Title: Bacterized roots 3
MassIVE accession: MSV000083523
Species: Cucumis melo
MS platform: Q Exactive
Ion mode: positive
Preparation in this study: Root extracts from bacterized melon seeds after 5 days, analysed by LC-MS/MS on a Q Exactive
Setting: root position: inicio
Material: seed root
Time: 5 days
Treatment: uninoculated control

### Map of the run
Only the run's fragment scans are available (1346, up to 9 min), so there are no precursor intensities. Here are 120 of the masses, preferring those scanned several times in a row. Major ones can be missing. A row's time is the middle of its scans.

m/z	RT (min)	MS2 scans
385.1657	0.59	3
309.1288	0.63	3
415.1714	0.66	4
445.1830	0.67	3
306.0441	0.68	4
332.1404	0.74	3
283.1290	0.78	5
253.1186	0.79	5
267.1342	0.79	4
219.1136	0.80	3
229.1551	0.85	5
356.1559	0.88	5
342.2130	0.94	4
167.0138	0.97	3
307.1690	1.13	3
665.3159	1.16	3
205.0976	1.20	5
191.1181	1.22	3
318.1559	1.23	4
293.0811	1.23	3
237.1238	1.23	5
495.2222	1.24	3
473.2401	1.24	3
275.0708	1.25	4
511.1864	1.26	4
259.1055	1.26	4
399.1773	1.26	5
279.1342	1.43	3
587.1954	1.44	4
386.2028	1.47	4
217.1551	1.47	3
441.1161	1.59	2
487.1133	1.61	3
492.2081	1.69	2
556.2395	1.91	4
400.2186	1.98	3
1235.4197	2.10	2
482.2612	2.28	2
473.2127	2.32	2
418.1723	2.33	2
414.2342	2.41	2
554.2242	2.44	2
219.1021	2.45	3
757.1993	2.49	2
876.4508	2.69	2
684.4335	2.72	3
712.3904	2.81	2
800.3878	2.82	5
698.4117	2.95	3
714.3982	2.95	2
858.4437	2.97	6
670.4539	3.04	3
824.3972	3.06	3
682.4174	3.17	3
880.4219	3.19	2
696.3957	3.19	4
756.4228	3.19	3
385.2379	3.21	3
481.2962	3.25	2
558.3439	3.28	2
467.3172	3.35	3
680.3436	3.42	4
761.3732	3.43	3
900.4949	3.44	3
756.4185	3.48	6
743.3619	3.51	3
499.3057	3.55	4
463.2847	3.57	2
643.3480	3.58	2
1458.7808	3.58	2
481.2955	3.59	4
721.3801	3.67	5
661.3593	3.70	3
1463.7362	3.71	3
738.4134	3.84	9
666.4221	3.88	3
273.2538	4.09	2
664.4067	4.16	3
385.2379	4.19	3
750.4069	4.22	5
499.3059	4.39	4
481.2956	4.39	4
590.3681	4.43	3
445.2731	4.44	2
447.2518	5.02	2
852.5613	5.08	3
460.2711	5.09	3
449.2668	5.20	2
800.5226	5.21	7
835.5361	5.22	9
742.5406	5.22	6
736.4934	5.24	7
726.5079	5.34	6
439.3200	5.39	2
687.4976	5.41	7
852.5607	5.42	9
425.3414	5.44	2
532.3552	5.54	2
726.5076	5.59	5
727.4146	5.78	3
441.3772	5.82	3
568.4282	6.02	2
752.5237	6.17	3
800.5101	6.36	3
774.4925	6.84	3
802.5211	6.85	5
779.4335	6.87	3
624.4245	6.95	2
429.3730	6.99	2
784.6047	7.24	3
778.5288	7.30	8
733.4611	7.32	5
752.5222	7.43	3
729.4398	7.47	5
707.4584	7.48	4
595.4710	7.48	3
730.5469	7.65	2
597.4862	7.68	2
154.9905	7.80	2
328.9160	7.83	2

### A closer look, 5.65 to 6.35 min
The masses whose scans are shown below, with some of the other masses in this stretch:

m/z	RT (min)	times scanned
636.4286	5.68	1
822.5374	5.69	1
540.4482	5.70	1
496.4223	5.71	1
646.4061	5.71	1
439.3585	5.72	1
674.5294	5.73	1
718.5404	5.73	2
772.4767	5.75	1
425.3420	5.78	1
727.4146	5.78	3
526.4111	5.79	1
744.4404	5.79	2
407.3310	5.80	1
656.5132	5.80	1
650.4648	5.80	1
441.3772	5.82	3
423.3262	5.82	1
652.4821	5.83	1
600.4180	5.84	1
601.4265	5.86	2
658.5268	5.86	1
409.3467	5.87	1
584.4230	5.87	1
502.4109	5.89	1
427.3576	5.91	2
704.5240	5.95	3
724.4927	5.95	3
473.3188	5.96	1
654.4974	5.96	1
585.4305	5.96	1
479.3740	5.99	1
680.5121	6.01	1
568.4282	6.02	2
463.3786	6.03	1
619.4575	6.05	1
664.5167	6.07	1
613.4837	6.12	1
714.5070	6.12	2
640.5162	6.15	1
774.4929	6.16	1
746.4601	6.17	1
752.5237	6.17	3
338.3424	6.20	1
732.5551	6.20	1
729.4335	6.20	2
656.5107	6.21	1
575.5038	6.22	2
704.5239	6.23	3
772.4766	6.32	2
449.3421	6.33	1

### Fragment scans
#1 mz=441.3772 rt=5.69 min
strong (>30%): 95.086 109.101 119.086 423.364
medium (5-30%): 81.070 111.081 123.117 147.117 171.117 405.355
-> Best formula C27H52O2S as [M+H]+; not identified further.
Fragment ions:
81.070: C6H9+
95.086: C7H11+
109.101: C8H13+
111.081: C7H11O+
119.086: C9H11+
123.117: C9H15+
147.117: C11H15+
405.355: C27H49S+
423.364: C27H51OS+

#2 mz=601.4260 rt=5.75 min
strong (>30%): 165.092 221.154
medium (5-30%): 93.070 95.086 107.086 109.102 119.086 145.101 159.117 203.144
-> Composition C40H57O4+; not identified further. Estimated probability 1.00. Class: Prenol lipids.
Fragment ions:
93.070: C7H9+
95.086: C7H11+
107.086: C8H11+
109.102: C8H13+
119.086: C9H11+
145.101: C11H13+
159.117: C12H15+
165.092: C10H13O2+
203.144: C14H19O+
221.154: C14H21O2+

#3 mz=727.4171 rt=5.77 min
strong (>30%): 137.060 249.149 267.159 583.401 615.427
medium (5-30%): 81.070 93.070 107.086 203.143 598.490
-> Fragments with one fitting formula: 107.086 C8H11+, 93.070 C7H9+, 81.070 C6H9+. Formula candidates: C40H59N2O10+, score 0.18.

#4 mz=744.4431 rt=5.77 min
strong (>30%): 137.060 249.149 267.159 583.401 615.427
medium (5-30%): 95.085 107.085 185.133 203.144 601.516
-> Fragments with one fitting formula: 107.085 C8H11+, 95.085 C7H11+.

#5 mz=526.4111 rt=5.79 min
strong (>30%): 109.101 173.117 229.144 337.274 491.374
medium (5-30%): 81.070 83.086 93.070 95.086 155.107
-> Composition C30H56NO6+; not identified further. Estimated probability 1.00. Class: Glycerolipids.
Fragment ions:
81.070: C6H9+
83.086: C6H11+
93.070: C7H9+
95.086: C7H11+
109.101: C8H13+
155.107: C9H15O2+
173.117: C9H17O3+
229.144: C12H21O4+
337.274: C21H37O3+
491.374: C30H51O5+

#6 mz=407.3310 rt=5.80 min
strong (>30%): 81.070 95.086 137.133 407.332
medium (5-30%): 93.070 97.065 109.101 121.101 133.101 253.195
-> Composition C29H43O+; not identified further. Another ion of the same compound would help confirm this. Estimated probability 0.93.
Fragment ions:
81.070: C6H9+
93.070: C7H9+
95.086: C7H11+
97.065: C6H9O+
109.101: C8H13+
133.101: C10H13+
137.133: C10H17+
253.195: C19H25+
407.332: C29H43O+ (precursor)

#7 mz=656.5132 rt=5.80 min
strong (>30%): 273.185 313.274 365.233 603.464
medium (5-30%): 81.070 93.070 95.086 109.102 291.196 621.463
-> Tentatively CCCCCCCCCCCCCCCC(=O)OCC(CO)OC(=O)CC=CCC1C(O)CC(O)C1C=CC(O)CCCCC or a related isomer (C37H66O8, [M+NH4]+). Estimated probability 0.51. Class: Fatty Acyls.
Fragment ions:
81.070: C6H9+
93.070: C7H9+
95.086: C7H11+
109.102: C8H13+
273.185: C18H25O2+
291.196: C18H27O3+
313.274: C19H37O3+
603.464: C37H63O6+
Structure candidates for C37H66O8 [M+NH4]+, most likely first:
0.11 CCCCCCCCCCCCCCCC(=O)OCC(CO)OC(=O)CC=CCC1C(O)CC(O)C1C=CC(O)CCCCC
0.09 CCCCCCCCCCCCCCCC(=O)OC(CO)COC(=O)CC=CCC1C(O)CC(O)C1C=CC(O)CCCCC
0.04 CCCCCC(O)C=CC1C(O)CC(O)C1CC=CCC(=O)OC(CO)COC(=O)CCCCCCCCCCCCC(C)C
0.04 CCCCCC(O)C=CC1C(O)CC(O)C1CC=CCC(=O)OCC(CO)OC(=O)CCCCCCCCCCCCC(C)C
0.72 something else

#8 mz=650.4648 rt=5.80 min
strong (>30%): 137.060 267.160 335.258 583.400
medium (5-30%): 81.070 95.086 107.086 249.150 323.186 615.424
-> Likely formula C37H60O8 ([M+NH4]+, ion C37H64NO8+). Estimated probability 0.76.
Fragment ions:
81.070: C6H9+
95.086: C7H11+
107.086: C8H11+
137.060: C8H9O2+
249.150: C15H21O3+
267.160: C15H23O4+
323.186: C18H27O5+
335.258: C21H35O3+
583.400: C36H55O6+
615.424: C37H59O7+

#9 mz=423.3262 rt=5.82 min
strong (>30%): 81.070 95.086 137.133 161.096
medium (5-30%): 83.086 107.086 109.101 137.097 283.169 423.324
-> Composition C29H43O2+; not identified further. Estimated probability 0.93.
Fragment ions:
81.070: C6H9+
83.086: C6H11+
95.086: C7H11+
107.086: C8H11+
109.101: C8H13+
137.097: C9H13O+
137.133: C10H17+
161.096: C11H13O+
283.169: C19H23O2+
423.324: C29H43O2+ (precursor)

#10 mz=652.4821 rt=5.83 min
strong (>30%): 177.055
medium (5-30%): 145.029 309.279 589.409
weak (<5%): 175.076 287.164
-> Likely formula C37H62O8 ([M+NH4]+, ion C37H66NO8+). Estimated probability 0.95.
Fragment ions:
145.029: C9H5O2+
177.055: C10H9O3+
309.279: C20H37O2+
589.409: C35H57O7+
Structure candidates for C37H62O8 [M+NH4]+, most likely first:
0.48 COc1cc(C=CC(=O)OCCCCCCCCCCCCCCCCCCCCCCCC(=O)OCC(O)CO)ccc1O
0.52 something else

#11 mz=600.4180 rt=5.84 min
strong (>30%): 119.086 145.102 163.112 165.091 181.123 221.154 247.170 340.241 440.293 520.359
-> Fragments with one fitting formula: 163.112 C11H15O+, 145.102 C11H13+, 119.086 C9H11+.

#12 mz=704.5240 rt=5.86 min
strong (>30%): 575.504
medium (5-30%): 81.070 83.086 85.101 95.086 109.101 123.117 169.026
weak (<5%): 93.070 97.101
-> Composition C38H75NO8P+; not identified further. Estimated probability 1.00. Class: Glycerophospholipids.
Fragment ions:
81.070: C6H9+
83.086: C6H11+
85.101: C6H13+
93.070: C7H9+
95.086: C7H11+
97.101: C7H13+
109.101: C8H13+
123.117: C9H15+
169.026: C4H10O5P+
575.504: C37H67O4+

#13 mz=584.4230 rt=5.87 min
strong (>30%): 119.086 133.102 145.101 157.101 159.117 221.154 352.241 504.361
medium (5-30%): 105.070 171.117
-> Fragments with one fitting formula: 171.117 C13H15+, 159.117 C12H15+, 157.101 C12H13+, 145.101 C11H13+, 133.102 C10H13+, 119.086 C9H11+, 105.070 C8H9+. Formula candidates: C36H59NO3P+, score 0.11.

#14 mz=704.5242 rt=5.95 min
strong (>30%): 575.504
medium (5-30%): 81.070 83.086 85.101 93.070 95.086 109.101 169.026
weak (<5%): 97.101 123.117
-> Composition C38H75NO8P+; not identified further. Estimated probability 1.00. Class: Glycerophospholipids.
Fragment ions:
81.070: C6H9+
83.086: C6H11+
85.101: C6H13+
93.070: C7H9+
95.086: C7H11+
97.101: C7H13+
109.101: C8H13+
123.117: C9H15+
169.026: C4H10O5P+
575.504: C37H67O4+

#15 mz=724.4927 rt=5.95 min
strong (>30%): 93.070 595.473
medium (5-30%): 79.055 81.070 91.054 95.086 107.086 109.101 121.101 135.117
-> Ion formula probably C40H71NO8P+. Estimated probability 0.86.
Fragment ions:
79.055: C6H7+
81.070: C6H9+
91.054: C7H7+
93.070: C7H9+
95.086: C7H11+
107.086: C8H11+
109.101: C8H13+
135.117: C10H15+

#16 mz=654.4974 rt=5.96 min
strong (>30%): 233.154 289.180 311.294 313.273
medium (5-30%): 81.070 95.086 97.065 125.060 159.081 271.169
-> Ion formula probably C37H68NO8+. This scan alone may not settle the call. Estimated probability 0.62.
Fragment ions:
81.070: C6H9+
95.086: C7H11+
97.065: C6H9O+
125.060: C7H9O2+
159.081: C11H11O+
233.154: C15H21O2+
271.169: C18H23O2+
289.180: C18H25O3+
311.294: C20H39O2+
313.273: C19H37O3+

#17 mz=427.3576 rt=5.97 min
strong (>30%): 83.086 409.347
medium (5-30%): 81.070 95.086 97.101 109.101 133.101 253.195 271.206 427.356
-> Likely formula C29H46O2 ([M+H]+, ion C29H47O2+). Estimated probability 0.72. Class: Steroids and steroid derivatives.
Fragment ions:
81.070: C6H9+
83.086: C6H11+
95.086: C7H11+
97.101: C7H13+
109.101: C8H13+
133.101: C10H13+
253.195: C19H25+
271.206: C19H27O+
409.347: C29H45O+
427.356: C29H47O2+ (precursor)

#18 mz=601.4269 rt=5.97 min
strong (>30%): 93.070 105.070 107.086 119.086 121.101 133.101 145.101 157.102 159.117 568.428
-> Composition C40H57O4+; not identified further. Estimated probability 1.00. Class: Prenol lipids.
Fragment ions:
93.070: C7H9+
105.070: C8H9+
107.086: C8H11+
119.086: C9H11+
133.101: C10H13+
145.101: C11H13+
157.102: C12H13+
159.117: C12H15+

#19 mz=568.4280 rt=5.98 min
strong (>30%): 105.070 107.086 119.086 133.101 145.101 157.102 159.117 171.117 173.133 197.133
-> Fragments with one fitting formula: 173.133 C13H17+, 171.117 C13H15+, 159.117 C12H15+, 157.102 C12H13+, 145.101 C11H13+, 133.101 C10H13+, 119.086 C9H11+, 107.086 C8H11+, 105.070 C8H9+. Formula candidates: C36H59NO2P+, score 0.13.

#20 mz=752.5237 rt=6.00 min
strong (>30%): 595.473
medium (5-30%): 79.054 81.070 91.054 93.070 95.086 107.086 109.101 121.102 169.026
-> Tentatively CCC=CCC=CCC=CCC=CCCCCC(=O)OC(COC(=O)CCCCCCCC=CCC=CCCCCCC)COP(=O)(O)OCC or a related isomer (C42H71O8P, [M+NH4]+). Estimated probability 0.52.
Fragment ions:
79.054: C6H7+
81.070: C6H9+
91.054: C7H7+
93.070: C7H9+
95.086: C7H11+
107.086: C8H11+
109.101: C8H13+
169.026: C4H10O5P+
595.473: C39H63O4+

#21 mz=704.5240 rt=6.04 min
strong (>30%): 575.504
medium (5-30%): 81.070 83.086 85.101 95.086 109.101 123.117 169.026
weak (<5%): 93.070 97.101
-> Composition C38H75NO8P+; not identified further. Estimated probability 1.00. Class: Glycerophospholipids.
Fragment ions:
81.070: C6H9+
83.086: C6H11+
85.101: C6H13+
93.070: C7H9+
95.086: C7H11+
97.101: C7H13+
109.101: C8H13+
123.117: C9H15+
169.026: C4H10O5P+
575.504: C37H67O4+

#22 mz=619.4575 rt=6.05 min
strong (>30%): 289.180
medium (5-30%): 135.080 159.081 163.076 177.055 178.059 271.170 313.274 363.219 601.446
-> Ion formula probably C37H63O7+.
Fragment ions:
135.080: C9H11O+
159.081: C11H11O+
163.076: C10H11O2+
177.055: C10H9O3+
271.170: C18H23O2+
289.180: C18H25O3+
313.274: C19H37O3+
363.219: C21H31O5+
601.446: C37H61O6+

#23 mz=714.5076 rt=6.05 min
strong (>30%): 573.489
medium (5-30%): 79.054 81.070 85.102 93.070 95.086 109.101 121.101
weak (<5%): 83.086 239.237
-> PE 34:3, C39H72NO8P, [M+H]+; phosphatidylethanolamine by its class-specific fragments. Only the total of carbons and double bonds is known.
Fragment ions:
79.054: C6H7+
81.070: C6H9+
83.086: C6H11+
85.102: C6H13+
93.070: C7H9+
95.086: C7H11+
109.101: C8H13+
239.237: C16H31O+
573.489: C37H65O4+

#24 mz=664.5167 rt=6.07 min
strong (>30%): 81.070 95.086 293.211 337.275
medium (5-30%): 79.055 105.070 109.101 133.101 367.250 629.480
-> Ion formula probably C39H70NO7+.
Fragment ions:
79.055: C6H7+
81.070: C6H9+
95.086: C7H11+
105.070: C8H9+
109.101: C8H13+
133.101: C10H13+
293.211: C18H29O3+
337.275: C21H37O3+
367.250: C21H35O5+
629.480: C39H65O6+

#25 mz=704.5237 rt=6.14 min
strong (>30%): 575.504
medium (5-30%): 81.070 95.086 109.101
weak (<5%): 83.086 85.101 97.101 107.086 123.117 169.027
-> Composition C38H75NO8P+; not identified further. Estimated probability 1.00. Class: Glycerophospholipids.
Fragment ions:
81.070: C6H9+
85.101: C6H13+
95.086: C7H11+
109.101: C8H13+
169.027: C4H10O5P+
575.504: C37H67O4+

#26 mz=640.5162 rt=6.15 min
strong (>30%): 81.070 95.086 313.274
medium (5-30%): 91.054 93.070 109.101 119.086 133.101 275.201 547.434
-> Likely formula C37H66O7 ([M+NH4]+, ion C37H70NO7+). Estimated probability 0.76.
Fragment ions:
81.070: C6H9+
91.054: C7H7+
93.070: C7H9+
95.086: C7H11+
109.101: C8H13+
119.086: C9H11+
133.101: C10H13+
275.201: C18H27O2+
313.274: C19H37O3+

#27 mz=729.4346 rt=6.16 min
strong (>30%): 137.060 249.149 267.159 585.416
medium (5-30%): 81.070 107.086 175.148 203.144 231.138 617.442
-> Fragments with one fitting formula: 107.086 C8H11+, 81.070 C6H9+. Formula candidates: C38H66O11P+, score 0.28.

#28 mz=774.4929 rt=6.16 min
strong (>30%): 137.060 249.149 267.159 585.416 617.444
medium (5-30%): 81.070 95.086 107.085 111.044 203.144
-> Fragments with one fitting formula: 111.044 C6H7O2+, 107.085 C8H11+, 95.086 C7H11+, 81.070 C6H9+.

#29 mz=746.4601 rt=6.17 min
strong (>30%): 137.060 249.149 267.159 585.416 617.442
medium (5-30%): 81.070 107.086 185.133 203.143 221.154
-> Fragments with one fitting formula: 107.086 C8H11+, 81.070 C6H9+. Formula candidates: C38H69NO11P+, score 0.18.

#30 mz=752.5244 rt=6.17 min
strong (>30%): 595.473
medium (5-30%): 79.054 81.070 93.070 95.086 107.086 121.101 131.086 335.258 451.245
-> Composition C42H75NO8P+; not identified further. Estimated probability 0.91.
Fragment ions:
79.054: C6H7+
81.070: C6H9+
93.070: C7H9+
95.086: C7H11+
107.086: C8H11+
131.086: C10H11+
335.258: C21H35O3+
451.245: C21H40O8P+

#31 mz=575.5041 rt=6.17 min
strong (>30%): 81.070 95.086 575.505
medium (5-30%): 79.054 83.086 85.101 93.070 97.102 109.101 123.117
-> Ion formula probably C37H67O4+. This spectrum alone may not be enough to confirm it. Estimated probability 0.74.
Fragment ions:
79.054: C6H7+
81.070: C6H9+
83.086: C6H11+
85.101: C6H13+
93.070: C7H9+
95.086: C7H11+
97.102: C7H13+
109.101: C8H13+
123.117: C9H15+
575.505: C37H67O4+ (precursor)

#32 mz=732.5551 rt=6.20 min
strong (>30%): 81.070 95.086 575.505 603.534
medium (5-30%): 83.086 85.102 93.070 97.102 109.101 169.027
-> Likely formula C40H75O8P ([M+NH4]+, ion C40H79NO8P+). Estimated probability 0.98. Class: Glycerophospholipids.
Fragment ions:
81.070: C6H9+
83.086: C6H11+
85.102: C6H13+
93.070: C7H9+
95.086: C7H11+
97.102: C7H13+
109.101: C8H13+
169.027: C4H10O5P+
575.505: C37H67O4+
603.534: C39H71O4+

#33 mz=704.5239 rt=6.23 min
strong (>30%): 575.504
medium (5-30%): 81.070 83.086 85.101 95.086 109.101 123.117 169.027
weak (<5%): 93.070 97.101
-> Composition C38H75NO8P+; not identified further. Estimated probability 1.00. Class: Glycerophospholipids.
Fragment ions:
81.070: C6H9+
83.086: C6H11+
85.101: C6H13+
95.086: C7H11+
97.101: C7H13+
109.101: C8H13+
123.117: C9H15+
169.027: C4H10O5P+
575.504: C37H67O4+

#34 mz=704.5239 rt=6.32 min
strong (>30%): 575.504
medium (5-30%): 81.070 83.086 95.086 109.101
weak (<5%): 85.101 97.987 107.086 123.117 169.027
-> Composition C38H75NO8P+; not identified further. Estimated probability 1.00. Class: Glycerophospholipids.
Fragment ions:
81.070: C6H9+
83.086: C6H11+
95.086: C7H11+
109.101: C8H13+
123.117: C9H15+
575.504: C37H67O4+

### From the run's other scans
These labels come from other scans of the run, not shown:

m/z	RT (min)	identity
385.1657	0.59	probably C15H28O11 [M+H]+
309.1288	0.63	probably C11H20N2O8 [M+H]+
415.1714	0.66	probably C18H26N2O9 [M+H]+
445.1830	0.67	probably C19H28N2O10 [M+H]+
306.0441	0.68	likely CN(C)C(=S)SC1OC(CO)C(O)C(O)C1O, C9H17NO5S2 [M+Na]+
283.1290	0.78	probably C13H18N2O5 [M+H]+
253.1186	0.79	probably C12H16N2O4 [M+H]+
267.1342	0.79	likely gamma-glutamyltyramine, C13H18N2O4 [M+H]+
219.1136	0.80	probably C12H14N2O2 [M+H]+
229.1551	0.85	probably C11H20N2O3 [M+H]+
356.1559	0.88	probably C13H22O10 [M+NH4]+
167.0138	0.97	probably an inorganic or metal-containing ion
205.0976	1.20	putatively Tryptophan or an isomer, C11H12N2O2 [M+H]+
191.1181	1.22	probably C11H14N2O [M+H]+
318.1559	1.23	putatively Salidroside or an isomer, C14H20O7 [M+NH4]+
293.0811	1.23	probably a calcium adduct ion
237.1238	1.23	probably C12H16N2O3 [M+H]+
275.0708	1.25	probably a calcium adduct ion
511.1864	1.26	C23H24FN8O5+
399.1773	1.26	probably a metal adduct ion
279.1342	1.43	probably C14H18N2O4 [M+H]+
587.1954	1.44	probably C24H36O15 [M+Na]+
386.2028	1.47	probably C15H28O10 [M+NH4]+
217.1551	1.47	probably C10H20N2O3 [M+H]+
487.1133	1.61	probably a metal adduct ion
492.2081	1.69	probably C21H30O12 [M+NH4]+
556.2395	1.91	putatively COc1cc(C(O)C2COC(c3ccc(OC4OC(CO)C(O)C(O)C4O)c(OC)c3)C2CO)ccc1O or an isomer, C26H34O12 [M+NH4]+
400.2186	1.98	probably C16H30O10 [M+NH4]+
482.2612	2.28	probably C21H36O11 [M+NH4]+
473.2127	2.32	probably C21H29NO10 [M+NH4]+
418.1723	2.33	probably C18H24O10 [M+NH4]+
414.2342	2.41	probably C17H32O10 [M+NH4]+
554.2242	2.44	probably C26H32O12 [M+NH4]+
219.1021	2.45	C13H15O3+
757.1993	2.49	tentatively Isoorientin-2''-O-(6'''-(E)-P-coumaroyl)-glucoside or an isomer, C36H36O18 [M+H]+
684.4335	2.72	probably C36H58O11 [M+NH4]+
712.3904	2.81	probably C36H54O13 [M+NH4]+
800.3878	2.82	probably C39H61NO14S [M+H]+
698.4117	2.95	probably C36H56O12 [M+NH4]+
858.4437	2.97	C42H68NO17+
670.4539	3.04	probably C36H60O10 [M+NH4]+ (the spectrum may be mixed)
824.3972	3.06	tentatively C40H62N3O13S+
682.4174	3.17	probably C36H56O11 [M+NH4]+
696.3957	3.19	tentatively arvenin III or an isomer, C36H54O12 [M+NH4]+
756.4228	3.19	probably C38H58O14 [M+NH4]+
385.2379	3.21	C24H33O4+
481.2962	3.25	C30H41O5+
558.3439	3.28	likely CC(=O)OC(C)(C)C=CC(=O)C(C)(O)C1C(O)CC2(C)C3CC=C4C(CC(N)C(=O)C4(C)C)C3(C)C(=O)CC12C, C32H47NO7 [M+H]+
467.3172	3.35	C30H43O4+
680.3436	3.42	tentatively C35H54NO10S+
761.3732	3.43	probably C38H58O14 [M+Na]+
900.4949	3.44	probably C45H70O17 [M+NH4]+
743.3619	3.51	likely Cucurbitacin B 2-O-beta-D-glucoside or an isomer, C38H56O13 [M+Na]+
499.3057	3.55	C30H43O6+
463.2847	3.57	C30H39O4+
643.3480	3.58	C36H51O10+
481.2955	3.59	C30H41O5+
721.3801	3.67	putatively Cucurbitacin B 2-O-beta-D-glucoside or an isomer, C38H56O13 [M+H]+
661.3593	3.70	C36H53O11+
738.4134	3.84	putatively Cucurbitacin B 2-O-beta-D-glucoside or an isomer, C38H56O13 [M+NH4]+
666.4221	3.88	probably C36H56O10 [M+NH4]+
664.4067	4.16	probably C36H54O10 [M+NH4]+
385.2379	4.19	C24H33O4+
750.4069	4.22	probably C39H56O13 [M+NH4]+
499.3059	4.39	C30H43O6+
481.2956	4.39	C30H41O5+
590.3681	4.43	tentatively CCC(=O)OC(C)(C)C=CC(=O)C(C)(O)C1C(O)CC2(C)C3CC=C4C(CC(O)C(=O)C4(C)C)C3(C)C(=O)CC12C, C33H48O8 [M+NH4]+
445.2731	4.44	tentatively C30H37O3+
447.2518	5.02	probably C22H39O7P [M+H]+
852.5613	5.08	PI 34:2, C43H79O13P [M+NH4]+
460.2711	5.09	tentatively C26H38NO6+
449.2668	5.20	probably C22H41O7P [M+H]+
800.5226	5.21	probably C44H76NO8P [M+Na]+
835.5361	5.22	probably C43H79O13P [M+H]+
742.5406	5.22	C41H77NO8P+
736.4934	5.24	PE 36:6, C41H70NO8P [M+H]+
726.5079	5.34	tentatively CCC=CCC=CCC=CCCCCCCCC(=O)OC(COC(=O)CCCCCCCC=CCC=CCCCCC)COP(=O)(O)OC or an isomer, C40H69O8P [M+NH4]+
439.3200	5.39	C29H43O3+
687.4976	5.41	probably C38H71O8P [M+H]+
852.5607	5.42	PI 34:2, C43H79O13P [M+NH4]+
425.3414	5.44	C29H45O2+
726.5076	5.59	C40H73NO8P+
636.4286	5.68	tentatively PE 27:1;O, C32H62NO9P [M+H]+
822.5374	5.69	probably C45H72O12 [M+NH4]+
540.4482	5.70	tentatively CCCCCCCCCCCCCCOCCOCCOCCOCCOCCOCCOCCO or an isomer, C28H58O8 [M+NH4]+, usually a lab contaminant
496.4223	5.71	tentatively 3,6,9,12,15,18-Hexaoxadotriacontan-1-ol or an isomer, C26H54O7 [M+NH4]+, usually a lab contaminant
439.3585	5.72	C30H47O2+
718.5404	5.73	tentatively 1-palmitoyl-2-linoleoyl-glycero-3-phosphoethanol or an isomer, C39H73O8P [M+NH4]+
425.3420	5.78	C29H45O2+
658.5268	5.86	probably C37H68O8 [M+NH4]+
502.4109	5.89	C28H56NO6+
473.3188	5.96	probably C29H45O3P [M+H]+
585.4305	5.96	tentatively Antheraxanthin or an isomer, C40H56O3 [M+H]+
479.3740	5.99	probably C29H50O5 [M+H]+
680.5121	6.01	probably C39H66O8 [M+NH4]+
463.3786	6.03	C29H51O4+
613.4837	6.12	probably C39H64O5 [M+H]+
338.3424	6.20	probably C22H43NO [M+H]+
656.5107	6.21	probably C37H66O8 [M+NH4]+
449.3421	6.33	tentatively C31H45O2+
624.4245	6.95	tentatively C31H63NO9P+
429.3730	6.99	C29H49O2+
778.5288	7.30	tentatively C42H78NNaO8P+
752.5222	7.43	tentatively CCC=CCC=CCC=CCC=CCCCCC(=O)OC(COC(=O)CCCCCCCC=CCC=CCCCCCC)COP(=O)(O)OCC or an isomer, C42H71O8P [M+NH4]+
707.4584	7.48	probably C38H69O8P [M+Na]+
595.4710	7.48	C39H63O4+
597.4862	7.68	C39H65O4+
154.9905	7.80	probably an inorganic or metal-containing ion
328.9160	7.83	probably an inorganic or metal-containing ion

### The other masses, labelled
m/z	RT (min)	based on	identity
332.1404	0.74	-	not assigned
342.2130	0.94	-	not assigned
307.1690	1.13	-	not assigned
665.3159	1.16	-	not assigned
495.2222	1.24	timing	probably [2M+Na]+ of the molecule that gives 237.1238 (C12H16N2O3)
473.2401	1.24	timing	probably [2M+H]+ of the molecule that gives 237.1238 (C12H16N2O3)
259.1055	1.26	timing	probably [M+Na]+ of the molecule that gives 237.1238 (C12H16N2O3)
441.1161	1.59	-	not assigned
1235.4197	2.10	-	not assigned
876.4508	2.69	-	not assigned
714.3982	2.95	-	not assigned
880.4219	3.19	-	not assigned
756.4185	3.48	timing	probably [M+NH4]+ of the molecule that gives 761.3732 (C38H58O14)
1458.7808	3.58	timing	probably [2M+NH4]+ of the molecule that gives 721.3801 (putatively Cucurbitacin B 2-O-beta-D-glucoside or an isomer)
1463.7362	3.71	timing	probably [2M+Na]+ of the molecule that gives 721.3801 (putatively Cucurbitacin B 2-O-beta-D-glucoside or an isomer)
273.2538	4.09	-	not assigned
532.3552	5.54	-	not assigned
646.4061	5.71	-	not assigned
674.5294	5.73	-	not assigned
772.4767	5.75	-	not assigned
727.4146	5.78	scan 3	not assigned
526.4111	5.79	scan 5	C30H56NO6+
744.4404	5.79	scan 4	not assigned
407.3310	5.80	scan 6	probably C29H43O+
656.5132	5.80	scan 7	tentatively CCCCCCCCCCCCCCCC(=O)OCC(CO)OC(=O)CC=CCC1C(O)CC(O)C1C=CC(O)CCCCC or an isomer, C37H66O8 [M+NH4]+
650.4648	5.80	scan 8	probably C37H60O8 [M+NH4]+
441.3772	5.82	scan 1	probably C27H52O2S [M+H]+
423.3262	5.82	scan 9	C29H43O2+
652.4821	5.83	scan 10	probably C37H62O8 [M+NH4]+
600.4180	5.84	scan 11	not assigned
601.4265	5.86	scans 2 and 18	C40H57O4+
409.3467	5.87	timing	probably [M+H-H2O]+ of the molecule that gives 427.3576 (C29H46O2)
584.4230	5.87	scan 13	not assigned
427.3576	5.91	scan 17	probably C29H46O2 [M+H]+
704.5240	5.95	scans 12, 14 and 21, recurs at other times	C38H75NO8P+ (perhaps background, or a peak's tail)
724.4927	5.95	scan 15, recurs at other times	tentatively C40H71NO8P+ (perhaps background, or a peak's tail)
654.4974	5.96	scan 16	tentatively C37H68NO8+
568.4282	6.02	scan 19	not assigned
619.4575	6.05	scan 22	tentatively C37H63O7+
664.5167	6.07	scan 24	tentatively C39H70NO7+
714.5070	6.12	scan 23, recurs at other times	PE 34:3, C39H72NO8P [M+H]+ (perhaps background, or a peak's tail)
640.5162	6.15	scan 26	probably C37H66O7 [M+NH4]+
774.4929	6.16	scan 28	not assigned
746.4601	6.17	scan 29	not assigned
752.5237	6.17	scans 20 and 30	tentatively CCC=CCC=CCC=CCC=CCCCCC(=O)OC(COC(=O)CCCCCCCC=CCC=CCCCCCC)COP(=O)(O)OCC or an isomer, C42H71O8P [M+NH4]+
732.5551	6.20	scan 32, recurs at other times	probably C40H75O8P [M+NH4]+ (perhaps background, or a peak's tail)
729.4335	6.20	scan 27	not assigned
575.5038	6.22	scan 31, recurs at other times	tentatively C37H67O4+ (perhaps background, or a peak's tail)
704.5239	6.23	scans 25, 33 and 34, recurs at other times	C38H75NO8P+ (perhaps background, or a peak's tail)
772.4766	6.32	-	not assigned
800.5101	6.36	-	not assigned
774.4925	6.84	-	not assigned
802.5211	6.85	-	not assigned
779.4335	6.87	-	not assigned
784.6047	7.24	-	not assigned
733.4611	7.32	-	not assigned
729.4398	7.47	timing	probably [M+2Na-H]+ of the molecule that gives 707.4584 (C38H69O8P)
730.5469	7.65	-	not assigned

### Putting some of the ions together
- At 1.23 min, 4 masses probably come from one molecule, C12H16N2O3: 237.1238 [M+H]+, 259.1055 [M+Na]+, 473.2401 [2M+H]+ and 495.2222 [2M+Na]+.
- At 3.43 min, 2 masses probably come from one molecule, C38H58O14: 761.3732 [M+Na]+ and 756.4185 [M+NH4]+.
- At 3.67 min, 3 masses probably come from one molecule, putatively Cucurbitacin B 2-O-beta-D-glucoside or an isomer (C38H56O13): 721.3801 [M+H]+, 1463.7362 [2M+Na]+ and 1458.7808 [2M+NH4]+.
- At 5.91 min, 2 masses probably come from one molecule, C29H46O2: 427.3576 [M+H]+ and 409.3467 [M+H-H2O]+.
- At 7.48 min, 2 masses probably come from one molecule, C38H69O8P: 707.4584 [M+Na]+ and 729.4398 [M+2Na-H]+.